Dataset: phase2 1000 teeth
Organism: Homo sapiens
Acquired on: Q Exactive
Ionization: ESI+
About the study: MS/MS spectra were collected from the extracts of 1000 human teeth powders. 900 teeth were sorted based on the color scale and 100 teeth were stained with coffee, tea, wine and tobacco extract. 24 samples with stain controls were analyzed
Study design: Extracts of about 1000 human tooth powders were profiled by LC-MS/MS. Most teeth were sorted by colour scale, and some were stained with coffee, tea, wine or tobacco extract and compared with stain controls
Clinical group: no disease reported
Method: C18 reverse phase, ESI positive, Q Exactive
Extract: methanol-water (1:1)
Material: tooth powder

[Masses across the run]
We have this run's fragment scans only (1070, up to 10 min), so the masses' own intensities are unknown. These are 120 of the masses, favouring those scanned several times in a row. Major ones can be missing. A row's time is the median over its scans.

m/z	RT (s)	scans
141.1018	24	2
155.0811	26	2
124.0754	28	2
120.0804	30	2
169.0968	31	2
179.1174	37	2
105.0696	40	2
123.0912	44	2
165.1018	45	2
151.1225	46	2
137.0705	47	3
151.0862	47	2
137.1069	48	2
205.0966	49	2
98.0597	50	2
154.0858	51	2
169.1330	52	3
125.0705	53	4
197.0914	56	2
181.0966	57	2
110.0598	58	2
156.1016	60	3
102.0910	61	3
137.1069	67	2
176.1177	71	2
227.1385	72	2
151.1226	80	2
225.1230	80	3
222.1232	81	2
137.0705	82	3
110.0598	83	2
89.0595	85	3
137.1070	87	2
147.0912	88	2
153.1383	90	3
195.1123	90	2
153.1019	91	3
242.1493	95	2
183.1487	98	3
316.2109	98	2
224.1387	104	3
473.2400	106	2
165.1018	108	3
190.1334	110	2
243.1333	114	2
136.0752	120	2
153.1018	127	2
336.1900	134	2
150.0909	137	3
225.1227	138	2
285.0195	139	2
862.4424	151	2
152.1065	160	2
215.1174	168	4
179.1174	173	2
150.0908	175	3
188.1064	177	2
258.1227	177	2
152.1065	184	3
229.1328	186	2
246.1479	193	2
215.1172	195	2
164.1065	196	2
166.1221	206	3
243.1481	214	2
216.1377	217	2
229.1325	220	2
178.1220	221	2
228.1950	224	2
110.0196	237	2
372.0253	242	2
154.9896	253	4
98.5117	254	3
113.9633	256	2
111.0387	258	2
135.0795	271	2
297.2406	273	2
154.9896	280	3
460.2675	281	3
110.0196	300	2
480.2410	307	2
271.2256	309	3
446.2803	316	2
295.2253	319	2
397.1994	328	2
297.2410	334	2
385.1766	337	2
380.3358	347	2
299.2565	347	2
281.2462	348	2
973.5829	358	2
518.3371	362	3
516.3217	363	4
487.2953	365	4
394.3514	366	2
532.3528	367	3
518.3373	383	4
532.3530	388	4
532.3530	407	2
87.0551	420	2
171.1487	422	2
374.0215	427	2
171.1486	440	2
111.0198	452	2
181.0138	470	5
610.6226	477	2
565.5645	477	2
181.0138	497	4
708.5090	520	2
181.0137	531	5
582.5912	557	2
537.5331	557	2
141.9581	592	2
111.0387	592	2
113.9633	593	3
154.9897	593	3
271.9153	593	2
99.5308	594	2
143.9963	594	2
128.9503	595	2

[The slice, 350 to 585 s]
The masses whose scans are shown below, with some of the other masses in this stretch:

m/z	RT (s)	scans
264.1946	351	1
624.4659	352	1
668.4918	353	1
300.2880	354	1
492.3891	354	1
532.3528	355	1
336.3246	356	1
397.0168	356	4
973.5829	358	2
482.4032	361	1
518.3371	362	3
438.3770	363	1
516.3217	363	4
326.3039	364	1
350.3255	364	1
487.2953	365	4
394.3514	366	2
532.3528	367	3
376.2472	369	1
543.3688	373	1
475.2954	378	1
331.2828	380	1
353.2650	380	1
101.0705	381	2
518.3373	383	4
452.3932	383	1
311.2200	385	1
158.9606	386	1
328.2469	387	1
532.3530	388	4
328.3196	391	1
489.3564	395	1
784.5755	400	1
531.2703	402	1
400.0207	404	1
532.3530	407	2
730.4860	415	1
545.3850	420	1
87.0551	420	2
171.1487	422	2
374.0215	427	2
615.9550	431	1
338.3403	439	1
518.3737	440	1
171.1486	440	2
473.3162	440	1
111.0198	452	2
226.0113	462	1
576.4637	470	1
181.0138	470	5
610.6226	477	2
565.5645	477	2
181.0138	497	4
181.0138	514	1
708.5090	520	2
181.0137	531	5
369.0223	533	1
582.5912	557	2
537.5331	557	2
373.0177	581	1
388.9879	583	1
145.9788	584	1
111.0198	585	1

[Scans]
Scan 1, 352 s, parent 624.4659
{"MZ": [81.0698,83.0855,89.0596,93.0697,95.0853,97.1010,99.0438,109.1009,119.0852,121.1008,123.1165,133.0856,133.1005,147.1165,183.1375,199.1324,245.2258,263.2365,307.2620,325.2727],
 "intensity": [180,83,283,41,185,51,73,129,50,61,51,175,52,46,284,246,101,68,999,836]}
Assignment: Likely formula C32H62O10 ([M+NH4]+, ion C32H66NO10+). Estimated probability 0.90.
Ranked candidates for C32H62O10 [M+NH4]+: CCCCCCC(O)CC=CCCCCCCCC(=O)OCCOCCOCCOCCOCCOCCOCCO (in silico) (10%); other (90%)
Assigned peaks: 81.0698 C6H9+; 83.0855 C6H11+; 89.0596 C4H9O2+; 93.0697 C7H9+; 95.0853 C7H11+; 97.1010 C7H13+; 99.0438 C5H7O2+; 109.1009 C8H13+; 119.0852 C9H11+; 121.1008 C9H13+; 123.1165 C9H15+; 133.0856 C6H13O3+; 133.1005 C10H13+; 147.1165 C11H15+; 183.1375 C11H19O2+; 199.1324 C11H19O3+; 245.2258 C18H29+; 263.2365 C18H31O+; 307.2620 C20H35O2+; 325.2727 C20H37O3+

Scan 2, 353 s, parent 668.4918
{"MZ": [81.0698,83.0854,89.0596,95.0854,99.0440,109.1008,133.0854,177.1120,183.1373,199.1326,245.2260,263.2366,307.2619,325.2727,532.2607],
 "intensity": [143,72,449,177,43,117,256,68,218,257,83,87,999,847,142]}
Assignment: Likely formula C34H66O11 ([M+NH4]+, ion C34H70NO11+). Estimated probability 0.81.
Ranked candidates for C34H66O11 [M+NH4]+: CCCCCCC(O)CC=CCCCCCCCC(=O)OCCOCCOCCOCCOCCOCCOCCOCCO (in silico) (13%); other (87%)
Assigned peaks: 81.0698 C6H9+; 83.0854 C6H11+; 89.0596 C4H9O2+; 95.0854 C7H11+; 99.0440 C5H7O2+; 109.1008 C8H13+; 133.0854 C6H13O3+; 177.1120 C8H17O4+; 183.1373 C11H19O2+; 199.1326 C11H19O3+; 245.2260 C18H29+; 263.2366 C18H31O+; 307.2619 C20H35O2+; 325.2727 C20H37O3+

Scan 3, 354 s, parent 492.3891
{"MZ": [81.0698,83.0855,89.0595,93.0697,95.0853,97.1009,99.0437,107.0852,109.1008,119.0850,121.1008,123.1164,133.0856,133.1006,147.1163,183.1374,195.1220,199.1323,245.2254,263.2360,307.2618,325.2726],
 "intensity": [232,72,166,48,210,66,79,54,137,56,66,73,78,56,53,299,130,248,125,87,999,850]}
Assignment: Small ions: 147.1163 C11H15+, 133.1006 C10H13+, 133.0856 C6H13O3+, 123.1164 C9H15+, 121.1008 C9H13+, 119.0850 C9H11+, 109.1008 C8H13+, 107.0852 C8H11+, 99.0437 C5H7O2+, 97.1009 C7H13+, 95.0853 C7H11+, 89.0595 C4H9O2+, 83.0855 C6H11+, 81.0698 C6H9+. Commonly read as 89.0595 (polyethylene glycol unit), though other structures fit.

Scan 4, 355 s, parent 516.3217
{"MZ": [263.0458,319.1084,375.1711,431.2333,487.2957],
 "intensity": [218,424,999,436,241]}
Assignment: Tentative composition C32H42N3O3+. A better scan would help confirm this. Estimated probability 0.73.
Assigned peaks: 319.1084 C19H15N2O3+; 375.1711 C23H23N2O3+; 431.2333 C27H31N2O3+ (C5H11N lost); 487.2957 C31H39N2O3+ (CH3N lost)

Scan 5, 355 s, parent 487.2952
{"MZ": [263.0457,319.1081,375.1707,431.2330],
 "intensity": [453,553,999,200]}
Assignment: Tentatively CC(C)(C)c1cc2c(c(C(C)(C)C)c1)OP(=O)(O)Oc1c(cc(C(C)(C)C)cc1C(C)(C)C)C2 (C29H43O4P, [M+H]+). Estimated probability 0.54.
Ranked candidates for C29H43O4P [M+H]+: CC(C)(C)c1cc2c(c(C(C)(C)C)c1)OP(=O)(O)Oc1c(cc(C(C)(C)C)cc1C(C)(C)C)C2 (54%); CC(C)(C)c1ccc2c(C(C)(C)C)c1Cc1c(C(C)(C)C)ccc(c1C(C)(C)C)OP(=O)(O)O2 (4%); COP1(=O)Oc2c(cc(C(C)(C)C)cc2C(C)(C)C)-c2cc(C(C)(C)C)cc(C(C)(C)C)c2O1 (4%); CC(C)(C)c1cc2c(c(C(C)(C)C)c1)Cc1c(cc(C(C)(C)C)cc1C(C)(C)C)OP(=O)(O)O2 (4%); other (34%)
Assigned peaks: 263.0457 C13H12O4P+; 319.1081 C17H20O4P+; 375.1707 C21H28O4P+; 431.2330 C25H36O4P+ (C4H8 lost)

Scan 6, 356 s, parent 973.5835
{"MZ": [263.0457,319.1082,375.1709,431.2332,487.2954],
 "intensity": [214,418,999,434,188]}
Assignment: Tentative composition C58H87O8P2+. Estimated probability 0.83.
Assigned peaks: 263.0457 C13H12O4P+; 319.1082 C17H20O4P+; 375.1709 C21H28O4P+; 431.2332 C25H36O4P+

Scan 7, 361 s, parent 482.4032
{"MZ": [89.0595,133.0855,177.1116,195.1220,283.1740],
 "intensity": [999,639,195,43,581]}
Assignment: Likely formula C25H52O7 ([M+NH4]+, ion C25H56NO7+). Estimated probability 0.89. Likely class: Organooxygen compounds.
Ranked candidates for C25H52O7 [M+NH4]+: CCCCCCCCCCCCCOCCOCCOCCOCCOCCOCCO (27%); CCCCCCCCCCCC(C)OCCOCCOCCOCCOCCOCCO (in silico) (8%); other (65%)
Assigned peaks: 195.1220 C8H19O5+; 283.1740 C12H27O7+

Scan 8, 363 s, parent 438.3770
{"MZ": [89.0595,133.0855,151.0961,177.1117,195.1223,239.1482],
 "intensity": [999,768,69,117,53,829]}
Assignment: Likely formula C23H48O6 ([M+NH4]+, ion C23H52NO6+). Estimated probability 0.89.
Ranked candidates for C23H48O6 [M+NH4]+: 2-[2-[2-[2-(2-tridecoxyethoxy)ethoxy]ethoxy]ethoxy]ethanol, CCCCCCCCCCCCCOCCOCCOCCOCCOCCO (20%); CCCCCCCCCCCC(C)OCCOCCOCCOCCOCCO (in silico) (11%); other (69%)
Assigned peaks: 151.0961 C6H15O4+; 195.1223 C8H19O5+; 239.1482 C10H23O6+

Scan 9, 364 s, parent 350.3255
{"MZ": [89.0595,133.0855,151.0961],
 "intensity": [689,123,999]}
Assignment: Tentatively 2-[2-(2-tridecoxyethoxy)ethoxy]ethanol, CCCCCCCCCCCCCOCCOCCOCCO or a related isomer (C19H40O4, [M+NH4]+). Estimated probability 0.50.
Assigned peaks: 151.0961 C6H15O4+

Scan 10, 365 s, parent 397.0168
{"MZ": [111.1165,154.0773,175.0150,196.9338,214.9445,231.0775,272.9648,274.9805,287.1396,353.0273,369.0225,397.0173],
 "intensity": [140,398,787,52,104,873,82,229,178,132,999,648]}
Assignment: Neutral losses: CO to 369.0225, CO2 to 353.0273. Small ions: 111.1165 C8H15+.

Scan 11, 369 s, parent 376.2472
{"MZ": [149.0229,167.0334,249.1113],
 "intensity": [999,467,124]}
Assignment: Likely formula C22H30O4 ([M+NH4]+, ion C22H34NO4+). Estimated probability 0.82.
Assigned peaks: 149.0229 C8H5O3+; 167.0334 C8H7O4+; 249.1113 C14H17O4+

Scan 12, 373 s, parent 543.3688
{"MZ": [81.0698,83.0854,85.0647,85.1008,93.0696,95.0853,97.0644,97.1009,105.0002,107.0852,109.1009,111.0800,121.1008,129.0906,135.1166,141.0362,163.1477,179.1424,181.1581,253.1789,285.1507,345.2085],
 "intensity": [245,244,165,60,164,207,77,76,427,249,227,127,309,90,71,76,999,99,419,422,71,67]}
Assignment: Small ions: 163.1477 C12H19+, 135.1166 C10H15+, 129.0906 C7H13O2+, 121.1008 C9H13+, 111.0800 C7H11O+, 109.1009 C8H13+, 107.0852 C8H11+, 97.1009 C7H13+, 97.0644 C6H9O+, 95.0853 C7H11+, 93.0696 C7H9+, 85.1008 C6H13+, 85.0647 C5H9O+, 83.0854 C6H11+, 81.0698 C6H9+. Ranked ion formulas (unconfirmed): C30H55O6S+, score 0.45.

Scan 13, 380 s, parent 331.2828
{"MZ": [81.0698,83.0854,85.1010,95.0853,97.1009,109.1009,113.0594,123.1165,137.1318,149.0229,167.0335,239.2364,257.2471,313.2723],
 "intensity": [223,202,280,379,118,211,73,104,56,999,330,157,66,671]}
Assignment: Ion formula C19H39O4+; adduct and structure open. Estimated probability 1.00.
Assigned peaks: 81.0698 C6H9+; 83.0854 C6H11+; 85.1010 C6H13+; 95.0853 C7H11+; 97.1009 C7H13+; 109.1009 C8H13+; 113.0594 C6H9O2+; 123.1165 C9H15+; 137.1318 C10H17+; 239.2364 C16H31O+ (C3H8O3 lost); 257.2471 C16H33O2+ (C3H6O2 lost); 313.2723 C19H37O3+ (H2O lost)

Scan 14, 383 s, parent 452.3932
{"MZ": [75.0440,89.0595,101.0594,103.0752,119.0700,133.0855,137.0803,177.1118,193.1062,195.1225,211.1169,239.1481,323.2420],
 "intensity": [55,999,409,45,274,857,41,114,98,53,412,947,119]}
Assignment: Likely formula C24H50O6 ([M+NH4]+, ion C24H54NO6+). Estimated probability 0.93. Likely class: Organooxygen compounds.
Assigned peaks: 75.0440 C3H7O2+; 101.0594 C5H9O2+; 103.0752 C5H11O2+; 119.0700 C5H11O3+; 137.0803 C5H13O4+; 193.1062 C8H17O5+; 195.1225 C8H19O5+; 211.1169 C8H19O6+; 239.1481 C10H23O6+; 323.2420 C16H35O6+

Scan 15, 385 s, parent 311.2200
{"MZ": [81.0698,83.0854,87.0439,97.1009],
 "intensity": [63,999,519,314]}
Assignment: Tentative composition C18H31O4+. Estimated probability 0.73.
Assigned peaks: 81.0698 C6H9+; 83.0854 C6H11+; 87.0439 C4H7O2+; 97.1009 C7H13+

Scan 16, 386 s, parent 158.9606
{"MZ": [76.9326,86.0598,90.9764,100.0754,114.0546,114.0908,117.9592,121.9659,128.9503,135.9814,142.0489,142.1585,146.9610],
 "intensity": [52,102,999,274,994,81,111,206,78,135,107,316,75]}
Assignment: No confident match or formula.

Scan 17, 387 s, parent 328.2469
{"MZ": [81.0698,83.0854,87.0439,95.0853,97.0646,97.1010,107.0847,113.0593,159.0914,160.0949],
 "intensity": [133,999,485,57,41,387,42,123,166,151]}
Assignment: Likely formula C18H30O4 ([M+NH4]+, ion C18H34NO4+). Estimated probability 0.93.
Ranked candidates for C18H30O4 [M+NH4]+: 10-(2-methylprop-2-enoyloxy)decyl 2-methylprop-2-enoate, C=C(C)C(=O)OCCCCCCCCCCOC(=O)C(=C)C (34%); C=C(C)C(=O)OCC(CCC)(CCCC)COC(=O)C(=C)C (3%); 9-(2-methylprop-2-enoyloxy)decyl 2-methylprop-2-enoate, C=C(C)C(=O)OCCCCCCCCC(C)OC(=O)C(=C)C (3%); other (60%)
Assigned peaks: 81.0698 C6H9+; 83.0854 C6H11+; 87.0439 C4H7O2+; 95.0853 C7H11+; 97.0646 C6H9O+; 97.1010 C7H13+; 107.0847 C8H11+; 113.0593 C6H9O2+

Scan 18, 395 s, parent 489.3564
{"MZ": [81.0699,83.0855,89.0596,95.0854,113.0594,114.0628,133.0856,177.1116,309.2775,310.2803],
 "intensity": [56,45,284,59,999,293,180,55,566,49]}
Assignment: Tentative composition C30H49O5+. Estimated probability 0.58.
Assigned peaks: 81.0699 C6H9+; 83.0855 C6H11+; 95.0854 C7H11+; 113.0594 C6H9O2+; 309.2775 C20H37O2+

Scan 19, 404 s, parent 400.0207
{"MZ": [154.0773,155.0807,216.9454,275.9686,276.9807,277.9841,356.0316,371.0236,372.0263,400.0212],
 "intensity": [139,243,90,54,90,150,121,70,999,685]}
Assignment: Neutral losses: CO to 372.0263, CO2 to 356.0316.

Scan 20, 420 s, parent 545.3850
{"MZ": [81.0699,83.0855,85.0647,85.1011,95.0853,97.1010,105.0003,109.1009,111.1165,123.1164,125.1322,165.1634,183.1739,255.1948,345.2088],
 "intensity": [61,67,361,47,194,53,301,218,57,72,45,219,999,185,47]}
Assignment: Tentative composition C29H54NO8+. What was isolated is the M+1 isotope of that ion. Estimated probability 0.59.

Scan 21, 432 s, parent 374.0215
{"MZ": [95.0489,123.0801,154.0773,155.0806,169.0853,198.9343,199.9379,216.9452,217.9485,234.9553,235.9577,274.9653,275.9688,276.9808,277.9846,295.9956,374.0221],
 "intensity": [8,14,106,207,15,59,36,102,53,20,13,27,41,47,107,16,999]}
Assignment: Reads as inorganic or metal-containing ion. Estimated probability 0.80.

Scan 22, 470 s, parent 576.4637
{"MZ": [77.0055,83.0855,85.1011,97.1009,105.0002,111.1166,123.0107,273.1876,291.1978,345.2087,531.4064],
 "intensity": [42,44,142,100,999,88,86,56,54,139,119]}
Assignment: Likely formula C32H62O5S ([M+NH4]+, ion C32H66NO5S+). Estimated probability 0.95. Likely class: Carboxylic acids and derivatives.
Assigned peaks: 77.0055 C2H5OS+; 83.0855 C6H11+; 85.1011 C6H13+; 97.1009 C7H13+; 105.0002 C3H5O2S+; 111.1166 C8H15+; 123.0107 C3H7O3S+; 273.1876 C15H29O2S+; 291.1978 C15H31O3S+; 531.4064 C30H59O5S+ (C2H7N lost)

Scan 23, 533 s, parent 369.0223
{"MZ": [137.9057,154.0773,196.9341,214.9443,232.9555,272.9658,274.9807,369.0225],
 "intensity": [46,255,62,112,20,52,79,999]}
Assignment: Reads as inorganic or metal-containing ion. Estimated probability 0.80.

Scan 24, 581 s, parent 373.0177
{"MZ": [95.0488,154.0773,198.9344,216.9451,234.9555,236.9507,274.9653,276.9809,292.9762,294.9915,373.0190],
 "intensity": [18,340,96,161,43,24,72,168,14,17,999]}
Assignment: Reads as inorganic or metal-containing ion. Estimated probability 0.80.

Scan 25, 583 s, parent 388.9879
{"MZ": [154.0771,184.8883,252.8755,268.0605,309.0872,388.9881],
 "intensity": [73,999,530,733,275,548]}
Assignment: Reads as inorganic or metal-containing ion. A better scan would help confirm this. Estimated probability 0.78.

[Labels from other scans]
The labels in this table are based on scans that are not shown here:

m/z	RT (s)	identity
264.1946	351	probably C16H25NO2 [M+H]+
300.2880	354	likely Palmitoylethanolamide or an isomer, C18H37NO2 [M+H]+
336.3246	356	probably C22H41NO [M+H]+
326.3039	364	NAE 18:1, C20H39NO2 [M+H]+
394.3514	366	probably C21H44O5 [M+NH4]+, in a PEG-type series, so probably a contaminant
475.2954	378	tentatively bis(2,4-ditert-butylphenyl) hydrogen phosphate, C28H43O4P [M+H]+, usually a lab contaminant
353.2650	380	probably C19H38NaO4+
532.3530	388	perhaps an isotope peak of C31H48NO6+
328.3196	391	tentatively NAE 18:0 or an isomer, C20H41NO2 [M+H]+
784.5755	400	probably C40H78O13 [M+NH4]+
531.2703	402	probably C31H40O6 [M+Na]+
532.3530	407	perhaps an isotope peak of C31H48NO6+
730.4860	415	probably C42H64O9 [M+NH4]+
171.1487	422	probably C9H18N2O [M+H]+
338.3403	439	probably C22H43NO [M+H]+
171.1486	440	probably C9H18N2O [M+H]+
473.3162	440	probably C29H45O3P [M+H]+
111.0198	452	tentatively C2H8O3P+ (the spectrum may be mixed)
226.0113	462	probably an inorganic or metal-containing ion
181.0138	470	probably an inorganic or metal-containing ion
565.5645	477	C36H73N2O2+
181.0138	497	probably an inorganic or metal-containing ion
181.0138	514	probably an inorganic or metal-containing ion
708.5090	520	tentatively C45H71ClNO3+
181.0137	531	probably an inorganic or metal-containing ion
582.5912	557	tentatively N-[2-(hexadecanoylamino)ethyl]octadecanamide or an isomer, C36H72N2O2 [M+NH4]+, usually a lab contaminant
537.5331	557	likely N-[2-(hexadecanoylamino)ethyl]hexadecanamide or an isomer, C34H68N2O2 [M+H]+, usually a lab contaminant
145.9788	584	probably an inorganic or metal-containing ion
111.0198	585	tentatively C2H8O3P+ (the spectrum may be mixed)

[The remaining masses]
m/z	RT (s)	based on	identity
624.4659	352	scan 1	probably C32H62O10 [M+NH4]+
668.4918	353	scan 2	probably C34H66O11 [M+NH4]+
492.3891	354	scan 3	not assigned
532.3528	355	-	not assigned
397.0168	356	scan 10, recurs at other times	not assigned (perhaps background, or a peak's tail)
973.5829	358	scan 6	tentatively C58H87O8P2+
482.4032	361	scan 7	probably C25H52O7 [M+NH4]+, in a PEG-type series, so probably a contaminant
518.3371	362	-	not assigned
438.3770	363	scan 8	probably C23H48O6 [M+NH4]+, in a PEG-type series, so probably a contaminant
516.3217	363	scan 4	tentatively C32H42N3O3+
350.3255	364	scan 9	tentatively 2-[2-(2-tridecoxyethoxy)ethoxy]ethanol or an isomer, C19H40O4 [M+NH4]+, usually a lab contaminant
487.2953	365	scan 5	tentatively CC(C)(C)c1cc2c(c(C(C)(C)C)c1)OP(=O)(O)Oc1c(cc(C(C)(C)C)cc1C(C)(C)C)C2, C29H43O4P [M+H]+, usually a lab contaminant
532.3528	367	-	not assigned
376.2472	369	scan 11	probably C22H30O4 [M+NH4]+
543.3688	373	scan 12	not assigned
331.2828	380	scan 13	C19H39O4+
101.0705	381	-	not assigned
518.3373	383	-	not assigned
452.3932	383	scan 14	probably C24H50O6 [M+NH4]+
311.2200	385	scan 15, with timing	probably [M+H]+ of the molecule that gives 328.2469 (C18H30O4)
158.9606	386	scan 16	not assigned
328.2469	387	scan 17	probably C18H30O4 [M+NH4]+
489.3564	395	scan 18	tentatively C30H49O5+
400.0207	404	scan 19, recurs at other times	not assigned (perhaps background, or a peak's tail)
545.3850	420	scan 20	perhaps an isotope peak of C29H54NO8+
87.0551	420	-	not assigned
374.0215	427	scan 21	probably an inorganic or metal-containing ion
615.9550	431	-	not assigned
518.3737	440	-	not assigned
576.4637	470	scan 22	probably C32H62O5S [M+NH4]+
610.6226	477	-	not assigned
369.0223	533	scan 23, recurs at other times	probably an inorganic or metal-containing ion (perhaps background, or a peak's tail)
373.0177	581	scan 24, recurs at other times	probably an inorganic or metal-containing ion (perhaps background, or a peak's tail)
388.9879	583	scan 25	probably an inorganic or metal-containing ion

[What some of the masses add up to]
- At 387 s, 2 masses probably come from one molecule, C18H30O4: 328.2469 [M+NH4]+ and 311.2200 [M+H]+.